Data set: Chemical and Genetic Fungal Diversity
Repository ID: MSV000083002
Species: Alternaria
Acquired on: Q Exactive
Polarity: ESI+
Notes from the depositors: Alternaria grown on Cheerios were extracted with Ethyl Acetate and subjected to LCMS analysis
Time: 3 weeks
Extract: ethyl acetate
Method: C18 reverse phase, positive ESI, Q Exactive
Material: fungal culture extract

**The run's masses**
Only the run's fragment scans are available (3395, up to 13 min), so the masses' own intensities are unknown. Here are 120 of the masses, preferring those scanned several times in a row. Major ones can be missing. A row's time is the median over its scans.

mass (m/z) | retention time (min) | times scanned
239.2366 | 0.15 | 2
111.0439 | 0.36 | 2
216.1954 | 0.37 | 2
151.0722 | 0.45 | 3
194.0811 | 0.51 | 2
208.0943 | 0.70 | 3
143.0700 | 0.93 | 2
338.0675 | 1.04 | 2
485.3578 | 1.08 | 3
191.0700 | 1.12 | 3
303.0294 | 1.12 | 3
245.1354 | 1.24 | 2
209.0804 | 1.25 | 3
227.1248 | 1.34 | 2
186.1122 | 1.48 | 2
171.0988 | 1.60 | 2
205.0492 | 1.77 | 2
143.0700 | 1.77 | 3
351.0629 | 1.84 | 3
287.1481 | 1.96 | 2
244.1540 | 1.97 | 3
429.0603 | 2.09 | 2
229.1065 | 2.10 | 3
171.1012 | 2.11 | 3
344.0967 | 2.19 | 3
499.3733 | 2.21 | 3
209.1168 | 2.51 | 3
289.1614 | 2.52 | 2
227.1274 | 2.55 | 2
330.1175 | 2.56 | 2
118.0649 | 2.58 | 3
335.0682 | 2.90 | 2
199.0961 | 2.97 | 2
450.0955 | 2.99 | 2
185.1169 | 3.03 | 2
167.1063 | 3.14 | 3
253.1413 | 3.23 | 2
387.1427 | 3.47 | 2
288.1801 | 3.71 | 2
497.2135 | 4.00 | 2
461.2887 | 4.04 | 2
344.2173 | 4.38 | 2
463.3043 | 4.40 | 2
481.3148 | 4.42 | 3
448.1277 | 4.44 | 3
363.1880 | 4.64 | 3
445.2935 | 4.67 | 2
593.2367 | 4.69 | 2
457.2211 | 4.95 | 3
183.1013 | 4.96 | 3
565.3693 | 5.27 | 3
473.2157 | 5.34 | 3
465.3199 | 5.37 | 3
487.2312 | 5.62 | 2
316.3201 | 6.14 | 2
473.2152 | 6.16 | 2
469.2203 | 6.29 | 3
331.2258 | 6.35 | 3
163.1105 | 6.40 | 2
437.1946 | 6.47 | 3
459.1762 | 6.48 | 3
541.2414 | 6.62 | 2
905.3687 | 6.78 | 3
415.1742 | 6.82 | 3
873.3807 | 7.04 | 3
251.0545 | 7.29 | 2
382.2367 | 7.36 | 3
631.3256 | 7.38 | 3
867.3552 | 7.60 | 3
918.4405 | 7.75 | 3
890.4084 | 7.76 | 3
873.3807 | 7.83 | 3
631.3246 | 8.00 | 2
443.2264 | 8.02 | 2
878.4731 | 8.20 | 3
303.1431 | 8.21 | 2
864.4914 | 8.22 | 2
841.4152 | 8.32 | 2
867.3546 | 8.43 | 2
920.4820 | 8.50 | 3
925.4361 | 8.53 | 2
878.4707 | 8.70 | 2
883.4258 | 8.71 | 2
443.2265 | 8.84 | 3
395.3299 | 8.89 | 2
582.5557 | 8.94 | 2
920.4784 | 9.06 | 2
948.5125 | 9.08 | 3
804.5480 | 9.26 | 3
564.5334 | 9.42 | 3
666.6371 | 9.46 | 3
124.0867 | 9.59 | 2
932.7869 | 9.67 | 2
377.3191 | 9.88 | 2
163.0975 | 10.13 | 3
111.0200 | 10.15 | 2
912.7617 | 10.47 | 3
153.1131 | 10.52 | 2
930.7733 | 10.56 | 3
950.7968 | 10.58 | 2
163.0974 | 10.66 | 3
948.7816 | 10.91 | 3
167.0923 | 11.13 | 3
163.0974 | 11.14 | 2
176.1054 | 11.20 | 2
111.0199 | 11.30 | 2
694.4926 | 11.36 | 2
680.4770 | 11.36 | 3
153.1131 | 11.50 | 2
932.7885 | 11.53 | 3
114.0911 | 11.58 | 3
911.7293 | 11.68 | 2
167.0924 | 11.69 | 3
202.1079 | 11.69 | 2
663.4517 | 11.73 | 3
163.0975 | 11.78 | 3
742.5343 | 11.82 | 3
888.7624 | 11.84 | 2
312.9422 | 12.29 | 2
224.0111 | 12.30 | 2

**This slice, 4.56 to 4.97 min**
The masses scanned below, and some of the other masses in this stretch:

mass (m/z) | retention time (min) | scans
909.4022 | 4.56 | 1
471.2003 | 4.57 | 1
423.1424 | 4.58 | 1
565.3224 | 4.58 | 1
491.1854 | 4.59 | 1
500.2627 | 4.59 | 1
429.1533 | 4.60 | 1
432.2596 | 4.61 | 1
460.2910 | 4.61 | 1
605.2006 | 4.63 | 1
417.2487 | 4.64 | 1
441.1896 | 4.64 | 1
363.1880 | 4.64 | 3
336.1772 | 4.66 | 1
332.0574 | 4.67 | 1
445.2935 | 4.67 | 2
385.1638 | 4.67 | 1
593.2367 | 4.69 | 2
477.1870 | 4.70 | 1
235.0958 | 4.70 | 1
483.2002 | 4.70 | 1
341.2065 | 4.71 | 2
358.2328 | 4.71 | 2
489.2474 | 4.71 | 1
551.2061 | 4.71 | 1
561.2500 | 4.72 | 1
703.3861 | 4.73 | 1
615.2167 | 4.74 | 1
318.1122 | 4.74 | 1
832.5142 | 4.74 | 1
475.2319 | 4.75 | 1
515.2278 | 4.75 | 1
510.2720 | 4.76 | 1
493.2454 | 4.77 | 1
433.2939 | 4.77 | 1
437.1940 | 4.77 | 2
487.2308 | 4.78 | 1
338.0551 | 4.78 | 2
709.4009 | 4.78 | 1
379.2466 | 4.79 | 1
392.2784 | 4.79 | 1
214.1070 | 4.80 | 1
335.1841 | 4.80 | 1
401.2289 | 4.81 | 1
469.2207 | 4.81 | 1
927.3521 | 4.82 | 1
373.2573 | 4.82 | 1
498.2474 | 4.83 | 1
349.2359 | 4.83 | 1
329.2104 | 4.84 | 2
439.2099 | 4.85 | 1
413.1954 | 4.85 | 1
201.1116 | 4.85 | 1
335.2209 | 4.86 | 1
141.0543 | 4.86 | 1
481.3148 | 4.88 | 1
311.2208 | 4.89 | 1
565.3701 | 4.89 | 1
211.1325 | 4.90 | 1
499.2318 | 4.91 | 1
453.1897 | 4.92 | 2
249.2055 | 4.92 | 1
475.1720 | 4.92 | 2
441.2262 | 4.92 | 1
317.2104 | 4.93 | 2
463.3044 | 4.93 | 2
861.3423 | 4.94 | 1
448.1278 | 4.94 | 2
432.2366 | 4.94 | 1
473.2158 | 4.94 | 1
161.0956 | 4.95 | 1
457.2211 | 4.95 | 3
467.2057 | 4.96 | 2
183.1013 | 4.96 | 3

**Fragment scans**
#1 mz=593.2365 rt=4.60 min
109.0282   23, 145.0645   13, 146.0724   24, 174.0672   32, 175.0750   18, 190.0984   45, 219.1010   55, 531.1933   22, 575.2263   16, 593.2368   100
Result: Formula C33H36O10 ([M+H]+), rings plus double bonds: 16. No structure assigned.
Peak formulas, by exact mass:
593.2368 C33H37O10+ precursor
575.2263 C33H35O9+ loss of H2O
219.1010 C13H15O3+
190.0984 C12H14O2+•
175.0750 C11H11O2+
174.0672 C11H10O2+•
146.0724 C10H10O+•
145.0645 C10H9O+
109.0282 C6H5O2+

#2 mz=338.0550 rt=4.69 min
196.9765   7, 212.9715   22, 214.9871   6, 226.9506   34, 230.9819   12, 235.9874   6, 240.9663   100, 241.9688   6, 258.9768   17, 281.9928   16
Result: Reads as inorganic or metal-containing ion. Estimated probability 0.80.

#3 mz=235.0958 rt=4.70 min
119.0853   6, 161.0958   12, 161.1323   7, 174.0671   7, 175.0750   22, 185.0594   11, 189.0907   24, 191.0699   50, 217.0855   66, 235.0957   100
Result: Ion C13H15O4+, likely [M+H]+ of C13H14O4; structure open. Estimated probability 0.82.
Peak formulas, by exact mass:
235.0957 C13H15O4+ precursor
217.0855 C13H13O3+ loss of H2O
191.0699 C11H11O3+ loss of C2H4O
189.0907 C12H13O2+ loss of CH2O2
185.0594 C12H9O2+
175.0750 C11H11O2+ loss of C2H4O2
174.0671 C11H10O2+•
161.0958 C11H13O+ loss of C2H2O3
119.0853 C9H11+ loss of C4H4O4

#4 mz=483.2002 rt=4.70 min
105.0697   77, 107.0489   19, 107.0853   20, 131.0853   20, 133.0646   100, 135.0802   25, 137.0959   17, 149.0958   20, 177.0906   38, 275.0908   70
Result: Ion formula C27H31O8+; adduct and structure open. Estimated probability 0.99.
Peak formulas, by exact mass:
275.0908 C15H15O5+
177.0906 C11H13O2+
149.0958 C10H13O+
137.0959 C9H13O+
135.0802 C9H11O+
133.0646 C9H9O+
131.0853 C10H11+
107.0853 C8H11+
107.0489 C7H7O+
105.0697 C8H9+

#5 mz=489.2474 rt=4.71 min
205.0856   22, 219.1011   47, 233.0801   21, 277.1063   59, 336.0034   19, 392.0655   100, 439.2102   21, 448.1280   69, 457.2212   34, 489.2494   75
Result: Tentative composition C27H37O8+. This ion alone may not settle the call. Estimated probability 0.50.
Peak formulas, by exact mass:
489.2494 C27H37O8+ precursor
457.2212 C26H33O7+ loss of CH4O
439.2102 C26H31O6+
277.1063 C15H17O5+
233.0801 C13H13O4+
219.1011 C13H15O3+
205.0856 C12H13O3+

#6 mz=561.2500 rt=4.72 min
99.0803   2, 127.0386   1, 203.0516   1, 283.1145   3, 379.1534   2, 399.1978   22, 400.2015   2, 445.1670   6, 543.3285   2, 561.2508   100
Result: Ion C24H42NaO13+, likely [M+Na]+ of C24H42O13; structure open. Estimated probability 0.98. Likely class: Saccharolipids.
Peak formulas, by exact mass:
561.2508 C24H42NaO13+ precursor
445.1670 C18H30NaO11+ loss of C6H12O2
399.1978 C18H32NaO8+ loss of C6H10O5
283.1145 C12H20NaO6+
203.0516 C6H12NaO6+
127.0386 C6H7O3+
99.0803 C6H11O+
Possible structures for C24H42O13 [M+Na]+ (probability):
CCC(C)CC(=O)OC1C(CO)OC(OC2(CO)OC(CO)C(O)C2O)C(OC(=O)CC(C)CC)C1O: 9%
CCCCCC(=O)OC(C(=O)CCCCC)C1(OC2OC(CO)C(O)C(O)C2O)OC(CO)C(O)C1O: 4%
none of these: 87%

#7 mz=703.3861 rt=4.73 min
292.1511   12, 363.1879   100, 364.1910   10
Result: Tentative composition C34H56N4NaO10+. This ion alone may not settle the call. Estimated probability 0.53.
Peak formulas, by exact mass:
292.1511 C14H23NNaO4+

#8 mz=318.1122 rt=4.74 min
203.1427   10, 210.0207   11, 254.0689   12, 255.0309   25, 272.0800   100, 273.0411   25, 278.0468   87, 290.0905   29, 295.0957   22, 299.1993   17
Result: No confident formula. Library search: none.

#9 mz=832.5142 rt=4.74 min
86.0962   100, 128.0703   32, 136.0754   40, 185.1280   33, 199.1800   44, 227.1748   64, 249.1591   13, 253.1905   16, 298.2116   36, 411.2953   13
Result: Tentative composition C42H70N7O10+. Estimated probability 0.56.
Peak formulas, by exact mass:
298.2116 C15H28N3O3+
253.1905 C14H25N2O2+
249.1591 C14H21N2O2+
227.1748 C12H23N2O2+
199.1800 C11H23N2O+
185.1280 C9H17N2O2+
136.0754 C8H10NO+
128.0703 C6H10NO2+
86.0962 C5H12N+

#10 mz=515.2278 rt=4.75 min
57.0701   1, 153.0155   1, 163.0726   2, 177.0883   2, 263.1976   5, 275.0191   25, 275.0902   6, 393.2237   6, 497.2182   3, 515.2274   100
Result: Losses from the precursor: H2O to 497.2182. Fragments with one fitting formula: 57.0701 C4H9+. Formula candidates: C23H40NaO9S+, score 0.08. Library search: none.

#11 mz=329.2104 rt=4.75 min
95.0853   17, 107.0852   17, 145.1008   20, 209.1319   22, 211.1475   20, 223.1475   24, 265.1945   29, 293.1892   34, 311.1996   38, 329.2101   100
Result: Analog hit: 5,9-dimethyltetracyclo[11.2.1.0,.0,]hexadecane-5,14-dicarboxylic acid | CC1(C(=O)O)CCCC2(C)C3CCC4CC3(CCC12)CC4C(=O)O | [M+H-H2O]+ | delta +12.0000 | +C. Ion formula C21H29O3+. Treat the relationship as a lead only.
Peak formulas, by exact mass:
329.2101 C21H29O3+ precursor
311.1996 C21H27O2+ loss of H2O
293.1892 C21H25O+ loss of 2 H2O
265.1945 C20H25+ loss of CH2O2 + H2O
223.1475 C17H19+ loss of C4H10O3
211.1475 C16H19+ loss of C5H10O3
209.1319 C16H17+ loss of C5H12O3
145.1008 C11H13+ loss of C10H16O3
107.0852 C8H11+
95.0853 C7H11+

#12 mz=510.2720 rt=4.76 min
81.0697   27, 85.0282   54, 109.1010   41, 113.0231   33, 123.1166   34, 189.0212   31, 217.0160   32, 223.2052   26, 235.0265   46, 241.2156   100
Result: Fragments with one fitting formula: 123.1166 C9H15+, 113.0231 C5H5O3+, 109.1010 C8H13+, 85.0282 C4H5O2+, 81.0697 C6H9+. Formula candidates: C23H44NO9S+, score 0.33. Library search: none.

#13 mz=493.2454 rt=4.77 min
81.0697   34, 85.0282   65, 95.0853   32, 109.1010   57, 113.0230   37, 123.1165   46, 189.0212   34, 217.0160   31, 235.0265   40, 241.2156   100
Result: Fragments with one fitting formula: 123.1165 C9H15+, 113.0230 C5H5O3+, 109.1010 C8H13+, 95.0853 C7H11+, 85.0282 C4H5O2+, 81.0697 C6H9+. Formula candidates: C23H41O9S+, score 0.13. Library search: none.

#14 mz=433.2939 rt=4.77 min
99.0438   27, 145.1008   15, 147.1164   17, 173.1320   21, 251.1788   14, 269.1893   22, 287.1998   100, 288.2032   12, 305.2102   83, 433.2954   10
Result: Ion formula C26H41O5+; adduct and structure open. Estimated probability 0.99.
Peak formulas, by exact mass:
433.2954 C26H41O5+ precursor
305.2102 C19H29O3+ loss of C7H12O2
287.1998 C19H27O2+ loss of C7H14O3
269.1893 C19H25O+ loss of C7H16O4
173.1320 C13H17+
147.1164 C11H15+
145.1008 C11H13+
99.0438 C5H7O2+

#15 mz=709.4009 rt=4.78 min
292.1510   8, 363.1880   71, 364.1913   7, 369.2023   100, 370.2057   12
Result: Formula candidates: C38H58N2NaO9+, score 0.20. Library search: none.

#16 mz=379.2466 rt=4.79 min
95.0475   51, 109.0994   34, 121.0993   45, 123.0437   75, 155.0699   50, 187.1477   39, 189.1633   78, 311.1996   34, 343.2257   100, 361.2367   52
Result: Ion C22H35O5+, likely [M+H]+ of C22H34O5; structure open. Estimated probability 0.98. Likely class: Prenol lipids.
Peak formulas, by exact mass:
361.2367 C22H33O4+ loss of H2O
343.2257 C22H31O3+ loss of 2 H2O
311.1996 C21H27O2+
189.1633 C14H21+ loss of C8H14O5
187.1477 C14H19+ loss of C8H16O5
155.0699 C8H11O3+
123.0437 C7H7O2+

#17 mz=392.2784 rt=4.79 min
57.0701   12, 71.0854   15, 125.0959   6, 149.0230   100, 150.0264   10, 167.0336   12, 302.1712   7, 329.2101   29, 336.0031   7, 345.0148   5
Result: Tentative composition C23H38NO4+. Estimated probability 0.56.
Peak formulas, by exact mass:
329.2101 C21H29O3+
167.0336 C8H7O4+
149.0230 C8H5O3+
125.0959 C8H13O+
71.0854 C5H11+
57.0701 C4H9+

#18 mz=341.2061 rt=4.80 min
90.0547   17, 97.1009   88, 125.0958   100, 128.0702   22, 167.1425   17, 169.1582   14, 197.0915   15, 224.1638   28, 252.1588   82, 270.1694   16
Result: Tentative composition C17H29N2O5+. Estimated probability 0.81.
Peak formulas, by exact mass:
270.1694 C14H24NO4+ loss of C3H5NO
252.1588 C14H22NO3+ loss of C3H7NO2
224.1638 C13H22NO2+ loss of C4H7NO3
197.0915 C9H13N2O3+ loss of C8H16O2
169.1582 C11H21O+ loss of C6H8N2O4
167.1425 C11H19O+ loss of C6H10N2O4
128.0702 C6H10NO2+
125.0958 C8H13O+
97.1009 C7H13+
90.0547 C3H8NO2+

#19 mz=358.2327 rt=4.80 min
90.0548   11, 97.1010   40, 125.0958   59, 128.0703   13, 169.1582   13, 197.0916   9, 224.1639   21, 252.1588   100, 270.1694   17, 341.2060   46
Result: Ion C17H32N3O5+, likely [M+NH4]+ of C17H28N2O5; structure open. Estimated probability 0.84. Likely class: Carboxylic acids and derivatives.
Peak formulas, by exact mass:
341.2060 C17H29N2O5+ loss of NH3
270.1694 C14H24NO4+ loss of C3H8N2O
252.1588 C14H22NO3+ loss of C3H10N2O2
224.1639 C13H22NO2+ loss of C4H10N2O3
197.0916 C9H13N2O3+ loss of C8H19NO2
169.1582 C11H21O+ loss of C6H11N3O4
128.0703 C6H10NO2+
125.0958 C8H13O+
97.1010 C7H13+
90.0548 C3H8NO2+

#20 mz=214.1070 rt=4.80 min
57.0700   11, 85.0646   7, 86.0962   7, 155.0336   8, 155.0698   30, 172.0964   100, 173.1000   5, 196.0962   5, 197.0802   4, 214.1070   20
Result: Ion formula C10H16NO4+; adduct and structure open. Estimated probability 1.00.
Peak formulas, by exact mass:
214.1070 C10H16NO4+ precursor
197.0802 C10H13O4+ loss of NH3
196.0962 C10H14NO3+ loss of H2O
172.0964 C8H14NO3+ loss of C2H2O
155.0698 C8H11O3+ loss of C2H5NO
155.0336 C7H7O4+ loss of C3H9N
86.0962 C5H12N+ loss of C5H4O4
85.0646 C5H9O+ loss of C5H7NO3
57.0700 C4H9+ loss of C6H7NO4

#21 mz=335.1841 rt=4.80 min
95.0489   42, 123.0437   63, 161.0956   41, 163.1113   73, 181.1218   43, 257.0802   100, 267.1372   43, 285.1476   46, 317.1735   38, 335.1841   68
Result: Ion C19H27O5+, likely [M+H]+ of C19H26O5; structure open. Estimated probability 0.91.
Peak formulas, by exact mass:
335.1841 C19H27O5+ precursor
317.1735 C19H25O4+ loss of H2O
285.1476 C18H21O3+
267.1372 C18H19O2+
181.1218 C11H17O2+ loss of C8H10O3
163.1113 C11H15O+ loss of C8H12O4
161.0956 C11H13O+ loss of C8H14O4
123.0437 C7H7O2+
95.0489 C6H7O+
Possible structures for C19H26O5 [M+H]+ (probability):
Methyl nortricycloalternarate, COC(=O)CCC(C)C1=CCC2(C)OC3=C(CC12)C(=O)CCC3O: 6%
COC1CCC(=O)C2=C1OC1(C)CC=C(C(C)CCC(=O)O)C1C2 (in silico): 4%
none of these: 90%

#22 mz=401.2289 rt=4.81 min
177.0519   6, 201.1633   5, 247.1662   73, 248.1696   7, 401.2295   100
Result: Comes out with scan 16, and together they fit one molecule, C22H34O5, as [M+H]+ there and [M+Na]+ here. That would make the ion C22H34NaO5+.
Peak formulas, by exact mass:
401.2295 C22H34NaO5+ precursor
247.1662 C14H24NaO2+ loss of C8H10O3
201.1633 C15H21+
177.0519 C8H10NaO3+
Possible structures for C22H34O5 [M+Na]+ (probability):
Tricycloalternarene 7b, COC1CCC2=C(CC3C(C(C)CCC(O)C(C)(C)O)=CCC3(C)O2)C1=O: 9%
Tricycloalternarene 7a, COC1CCC(=O)C2=C1OC1(C)CC=C(C(C)CCC(O)C(C)(C)O)C1C2: 7%
none of these: 84%

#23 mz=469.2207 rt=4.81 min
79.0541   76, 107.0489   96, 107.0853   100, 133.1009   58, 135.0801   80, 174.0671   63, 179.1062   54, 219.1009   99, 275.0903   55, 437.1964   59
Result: Formula candidates: C27H33O7+, score 0.90. If C27H33O7+: fragments: 437.1964 C26H29O6+, 275.0903 C15H15O5+, 219.1009 C13H15O3+, 179.1062 C11H15O2+, 135.0801 C9H11O+, 133.1009 C10H13+, 107.0853 C8H11+, 107.0489 C7H7O+, 79.0541 C6H7+. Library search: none.

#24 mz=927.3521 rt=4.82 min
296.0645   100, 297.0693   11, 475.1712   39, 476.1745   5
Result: Tentative composition C52H56NaO14+. Estimated probability 0.79.
Peak formulas, by exact mass:
475.1712 C26H28NaO7+
296.0645 C15H13NaO5+•

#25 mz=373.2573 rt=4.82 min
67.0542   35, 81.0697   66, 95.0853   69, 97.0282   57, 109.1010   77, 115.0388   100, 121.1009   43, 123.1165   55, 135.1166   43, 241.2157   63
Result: Ion C20H37O6+, likely [M+H]+ of C20H36O6; structure open. Estimated probability 0.82.
Peak formulas, by exact mass:
241.2157 C15H29O2+ loss of C5H8O4
135.1166 C10H15+
123.1165 C9H15+
115.0388 C5H7O3+
109.1010 C8H13+
97.0282 C5H5O2+
95.0853 C7H11+
81.0697 C6H9+
67.0542 C5H7+

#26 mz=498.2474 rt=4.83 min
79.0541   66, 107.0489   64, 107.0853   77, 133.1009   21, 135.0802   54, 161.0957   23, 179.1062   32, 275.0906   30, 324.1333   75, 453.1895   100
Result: Tentative composition C28H36NO7+. Estimated probability 0.81.
Peak formulas, by exact mass:
453.1895 C26H29O7+ loss of C2H7N
275.0906 C15H15O5+
179.1062 C11H15O2+
161.0957 C11H13O+
135.0802 C9H11O+
133.1009 C10H13+
107.0853 C8H11+
107.0489 C7H7O+
79.0541 C6H7+

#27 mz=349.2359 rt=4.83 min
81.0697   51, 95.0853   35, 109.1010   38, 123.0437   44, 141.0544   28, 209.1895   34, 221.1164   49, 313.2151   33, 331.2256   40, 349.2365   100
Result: Ion formula C21H33O4+; adduct and structure open. Estimated probability 1.00.
Peak formulas, by exact mass:
349.2365 C21H33O4+ precursor
331.2256 C21H31O3+ loss of H2O
313.2151 C21H29O2+ loss of 2 H2O
221.1164 C13H17O3+ loss of C8H16O
209.1895 C14H25O+ loss of C7H8O3
141.0544 C7H9O3+
123.0437 C7H7O2+
109.1010 C8H13+
95.0853 C7H11+
81.0697 C6H9+

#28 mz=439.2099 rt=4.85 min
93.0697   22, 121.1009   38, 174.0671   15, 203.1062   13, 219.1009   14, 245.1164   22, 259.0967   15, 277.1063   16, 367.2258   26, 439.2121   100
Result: The ion is best explained as C26H31O6+.
Peak formulas, by exact mass:
439.2121 C26H31O6+ precursor
367.2258 C24H31O3+ loss of C2O3
277.1063 C15H17O5+ loss of C11H14O
259.0967 C15H15O4+ loss of C11H16O2
245.1164 C15H17O3+ loss of C11H14O3
219.1009 C13H15O3+
203.1062 C13H15O2+
174.0671 C11H10O2+•
93.0697 C7H9+

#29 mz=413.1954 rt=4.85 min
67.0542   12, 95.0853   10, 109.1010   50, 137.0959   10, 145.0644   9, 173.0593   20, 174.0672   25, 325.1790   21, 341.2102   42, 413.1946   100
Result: Ion formula C24H29O6+; adduct and structure open. Estimated probability 0.94.
Peak formulas, by exact mass:
413.1946 C24H29O6+ precursor
341.2102 C22H29O3+ loss of C2O3
325.1790 C21H25O3+ loss of C3H4O3
174.0672 C11H10O2+•
173.0593 C11H9O2+
145.0644 C10H9O+
137.0959 C9H13O+
109.1010 C8H13+
95.0853 C7H11+
67.0542 C5H7+

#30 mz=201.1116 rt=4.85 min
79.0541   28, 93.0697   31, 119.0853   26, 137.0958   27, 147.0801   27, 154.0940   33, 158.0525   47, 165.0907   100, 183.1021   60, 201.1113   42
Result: Ion C10H17O4+, likely [M+H]+ of C10H16O4; structure open. Estimated probability 0.94.
Peak formulas, by exact mass:
201.1113 C10H17O4+ precursor
183.1021 C10H15O3+ loss of H2O
165.0907 C10H13O2+ loss of 2 H2O
147.0801 C10H11O+ loss of 3 H2O
137.0958 C9H13O+ loss of CH2O2 + H2O
119.0853 C9H11+
93.0697 C7H9+ loss of C3H8O4
79.0541 C6H7+ loss of C4H10O4

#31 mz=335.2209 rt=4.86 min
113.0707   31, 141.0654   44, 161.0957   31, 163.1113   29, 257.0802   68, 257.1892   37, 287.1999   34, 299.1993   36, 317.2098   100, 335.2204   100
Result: Ion formula C20H31O4+; adduct and structure open. Estimated probability 0.99.
Peak formulas, by exact mass:
335.2204 C20H31O4+ precursor
317.2098 C20H29O3+ loss of H2O
299.1993 C20H27O2+ loss of 2 H2O
287.1999 C19H27O2+ loss of CH4O2
257.1892 C18H25O+ loss of C2H6O3
163.1113 C11H15O+ loss of C9H16O3
161.0957 C11H13O+ loss of C9H18O3

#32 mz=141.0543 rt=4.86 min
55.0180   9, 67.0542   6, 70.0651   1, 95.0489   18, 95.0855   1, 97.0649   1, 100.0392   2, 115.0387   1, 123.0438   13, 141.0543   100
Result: Ion formula C7H9O3+; adduct and structure open. Estimated probability 1.00.
Peak formulas, by exact mass:
141.0543 C7H9O3+ precursor
123.0438 C7H7O2+ loss of H2O
115.0387 C5H7O3+ loss of C2H2
97.0649 C6H9O+ loss of CO2
95.0489 C6H7O+ loss of CH2O2
67.0542 C5H7+ loss of C2H2O3
55.0180 C3H3O+ loss of C4H6O2

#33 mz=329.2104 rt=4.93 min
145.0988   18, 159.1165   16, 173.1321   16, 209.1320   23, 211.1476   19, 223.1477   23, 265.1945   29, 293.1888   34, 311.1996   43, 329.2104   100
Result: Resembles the [M+H-H2O]+ spectrum of 5,9-dimethyltetracyclo[11.2.1.0,.0,]hexadecane-5,14-dicarboxylic acid (CC1(C(=O)O)CCCC2(C)C3CCC4CC3(CCC12)CC4C(=O)O, m/z 317.2111); the precursor differs by +C. Ion formula C21H29O3+. Treat the relationship as a lead only.
Peak formulas, by exact mass:
329.2104 C21H29O3+ precursor
311.1996 C21H27O2+ loss of H2O
293.1888 C21H25O+ loss of 2 H2O
265.1945 C20H25+ loss of CH2O2 + H2O
223.1477 C17H19+ loss of C4H10O3
211.1476 C16H19+ loss of C5H10O3
209.1320 C16H17+ loss of C5H12O3
173.1321 C13H17+ loss of C8H12O3
159.1165 C12H15+ loss of C9H14O3

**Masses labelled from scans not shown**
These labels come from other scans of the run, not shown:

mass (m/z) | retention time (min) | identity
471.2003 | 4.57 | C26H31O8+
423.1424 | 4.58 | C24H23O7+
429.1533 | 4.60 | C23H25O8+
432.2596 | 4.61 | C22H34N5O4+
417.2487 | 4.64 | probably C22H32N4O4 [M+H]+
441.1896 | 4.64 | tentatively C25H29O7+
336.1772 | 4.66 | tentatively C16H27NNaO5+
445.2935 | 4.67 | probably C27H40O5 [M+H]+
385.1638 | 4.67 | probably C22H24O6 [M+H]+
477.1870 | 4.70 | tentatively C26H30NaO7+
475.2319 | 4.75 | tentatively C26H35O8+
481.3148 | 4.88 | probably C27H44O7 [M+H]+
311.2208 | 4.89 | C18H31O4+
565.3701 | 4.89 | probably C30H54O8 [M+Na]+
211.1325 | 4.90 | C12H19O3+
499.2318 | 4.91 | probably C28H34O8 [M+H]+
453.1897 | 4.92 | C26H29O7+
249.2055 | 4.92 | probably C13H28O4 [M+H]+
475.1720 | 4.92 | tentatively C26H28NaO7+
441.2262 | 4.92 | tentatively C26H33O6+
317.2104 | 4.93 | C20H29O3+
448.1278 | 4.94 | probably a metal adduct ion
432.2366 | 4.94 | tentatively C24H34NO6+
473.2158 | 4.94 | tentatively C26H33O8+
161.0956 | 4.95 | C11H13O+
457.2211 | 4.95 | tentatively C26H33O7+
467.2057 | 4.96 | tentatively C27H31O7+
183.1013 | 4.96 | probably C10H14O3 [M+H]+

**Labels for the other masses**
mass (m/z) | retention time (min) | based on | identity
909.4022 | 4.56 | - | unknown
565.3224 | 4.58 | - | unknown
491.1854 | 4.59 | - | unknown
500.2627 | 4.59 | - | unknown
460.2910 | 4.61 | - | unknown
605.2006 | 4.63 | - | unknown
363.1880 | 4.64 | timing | probably [M+Na]+ of the molecule that gives 358.2328 (C17H28N2O5)
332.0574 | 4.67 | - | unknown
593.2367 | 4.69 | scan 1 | probably C33H36O10 [M+H]+
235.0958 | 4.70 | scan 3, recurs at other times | probably C13H14O4 [M+H]+ (perhaps background, or a peak's tail)
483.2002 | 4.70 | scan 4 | C27H31O8+
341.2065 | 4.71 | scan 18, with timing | probably [M+H]+ of the molecule that gives 358.2328 (C17H28N2O5)
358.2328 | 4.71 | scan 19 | probably C17H28N2O5 [M+NH4]+
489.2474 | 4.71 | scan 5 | tentatively C27H37O8+
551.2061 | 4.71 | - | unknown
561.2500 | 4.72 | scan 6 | probably C24H42O13 [M+Na]+
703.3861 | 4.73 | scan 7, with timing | probably [2M+Na]+ of the molecule that gives 358.2328 (C17H28N2O5)
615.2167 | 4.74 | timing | probably [M+Na]+ of the molecule that gives 593.2367 (C33H36O10)
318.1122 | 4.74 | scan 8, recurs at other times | unknown (perhaps background, or a peak's tail)
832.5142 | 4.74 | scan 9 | tentatively C42H70N7O10+
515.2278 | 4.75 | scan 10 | unknown
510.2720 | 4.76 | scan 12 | unknown
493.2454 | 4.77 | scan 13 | unknown
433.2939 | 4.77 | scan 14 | C26H41O5+
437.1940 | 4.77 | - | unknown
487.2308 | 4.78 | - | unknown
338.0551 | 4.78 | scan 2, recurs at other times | probably an inorganic or metal-containing ion (perhaps background, or a peak's tail)
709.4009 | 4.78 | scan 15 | unknown
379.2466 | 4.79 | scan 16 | probably C22H34O5 [M+H]+
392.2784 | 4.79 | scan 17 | tentatively C23H38NO4+
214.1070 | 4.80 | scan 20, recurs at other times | C10H16NO4+ (perhaps background, or a peak's tail)
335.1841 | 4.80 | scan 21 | probably C19H26O5 [M+H]+
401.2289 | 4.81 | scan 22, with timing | probably [M+Na]+ of the molecule that gives 379.2466 (C22H34O5)
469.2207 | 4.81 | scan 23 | unknown
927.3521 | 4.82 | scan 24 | tentatively C52H56NaO14+
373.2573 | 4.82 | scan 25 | probably C20H36O6 [M+H]+
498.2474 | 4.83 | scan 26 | tentatively C28H36NO7+
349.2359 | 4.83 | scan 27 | C21H33O4+
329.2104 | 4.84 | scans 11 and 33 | C21H29O3+
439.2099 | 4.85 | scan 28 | C26H31O6+
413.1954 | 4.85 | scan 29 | C24H29O6+
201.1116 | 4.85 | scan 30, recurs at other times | probably C10H16O4 [M+H]+ (perhaps background, or a peak's tail)
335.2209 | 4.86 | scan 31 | C20H31O4+
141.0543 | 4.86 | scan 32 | C7H9O3+
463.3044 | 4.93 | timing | probably [M+H-H2O]+ of the molecule that gives 481.3148 (C27H44O7)
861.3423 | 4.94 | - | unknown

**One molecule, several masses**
- At 4.69 min, 2 masses probably come from one molecule, C33H36O10: 593.2367 [M+H]+ and 615.2167 [M+Na]+.
- At 4.71 min, 4 masses probably come from one molecule, C17H28N2O5: 358.2328 [M+NH4]+, 341.2065 [M+H]+, 363.1880 [M+Na]+ and 703.3861 [2M+Na]+.
- At 4.79 min, 2 masses probably come from one molecule, C22H34O5: 379.2466 [M+H]+ and 401.2289 [M+Na]+.
- At 4.88 min, 2 masses probably come from one molecule, C27H44O7: 481.3148 [M+H]+ and 463.3044 [M+H-H2O]+.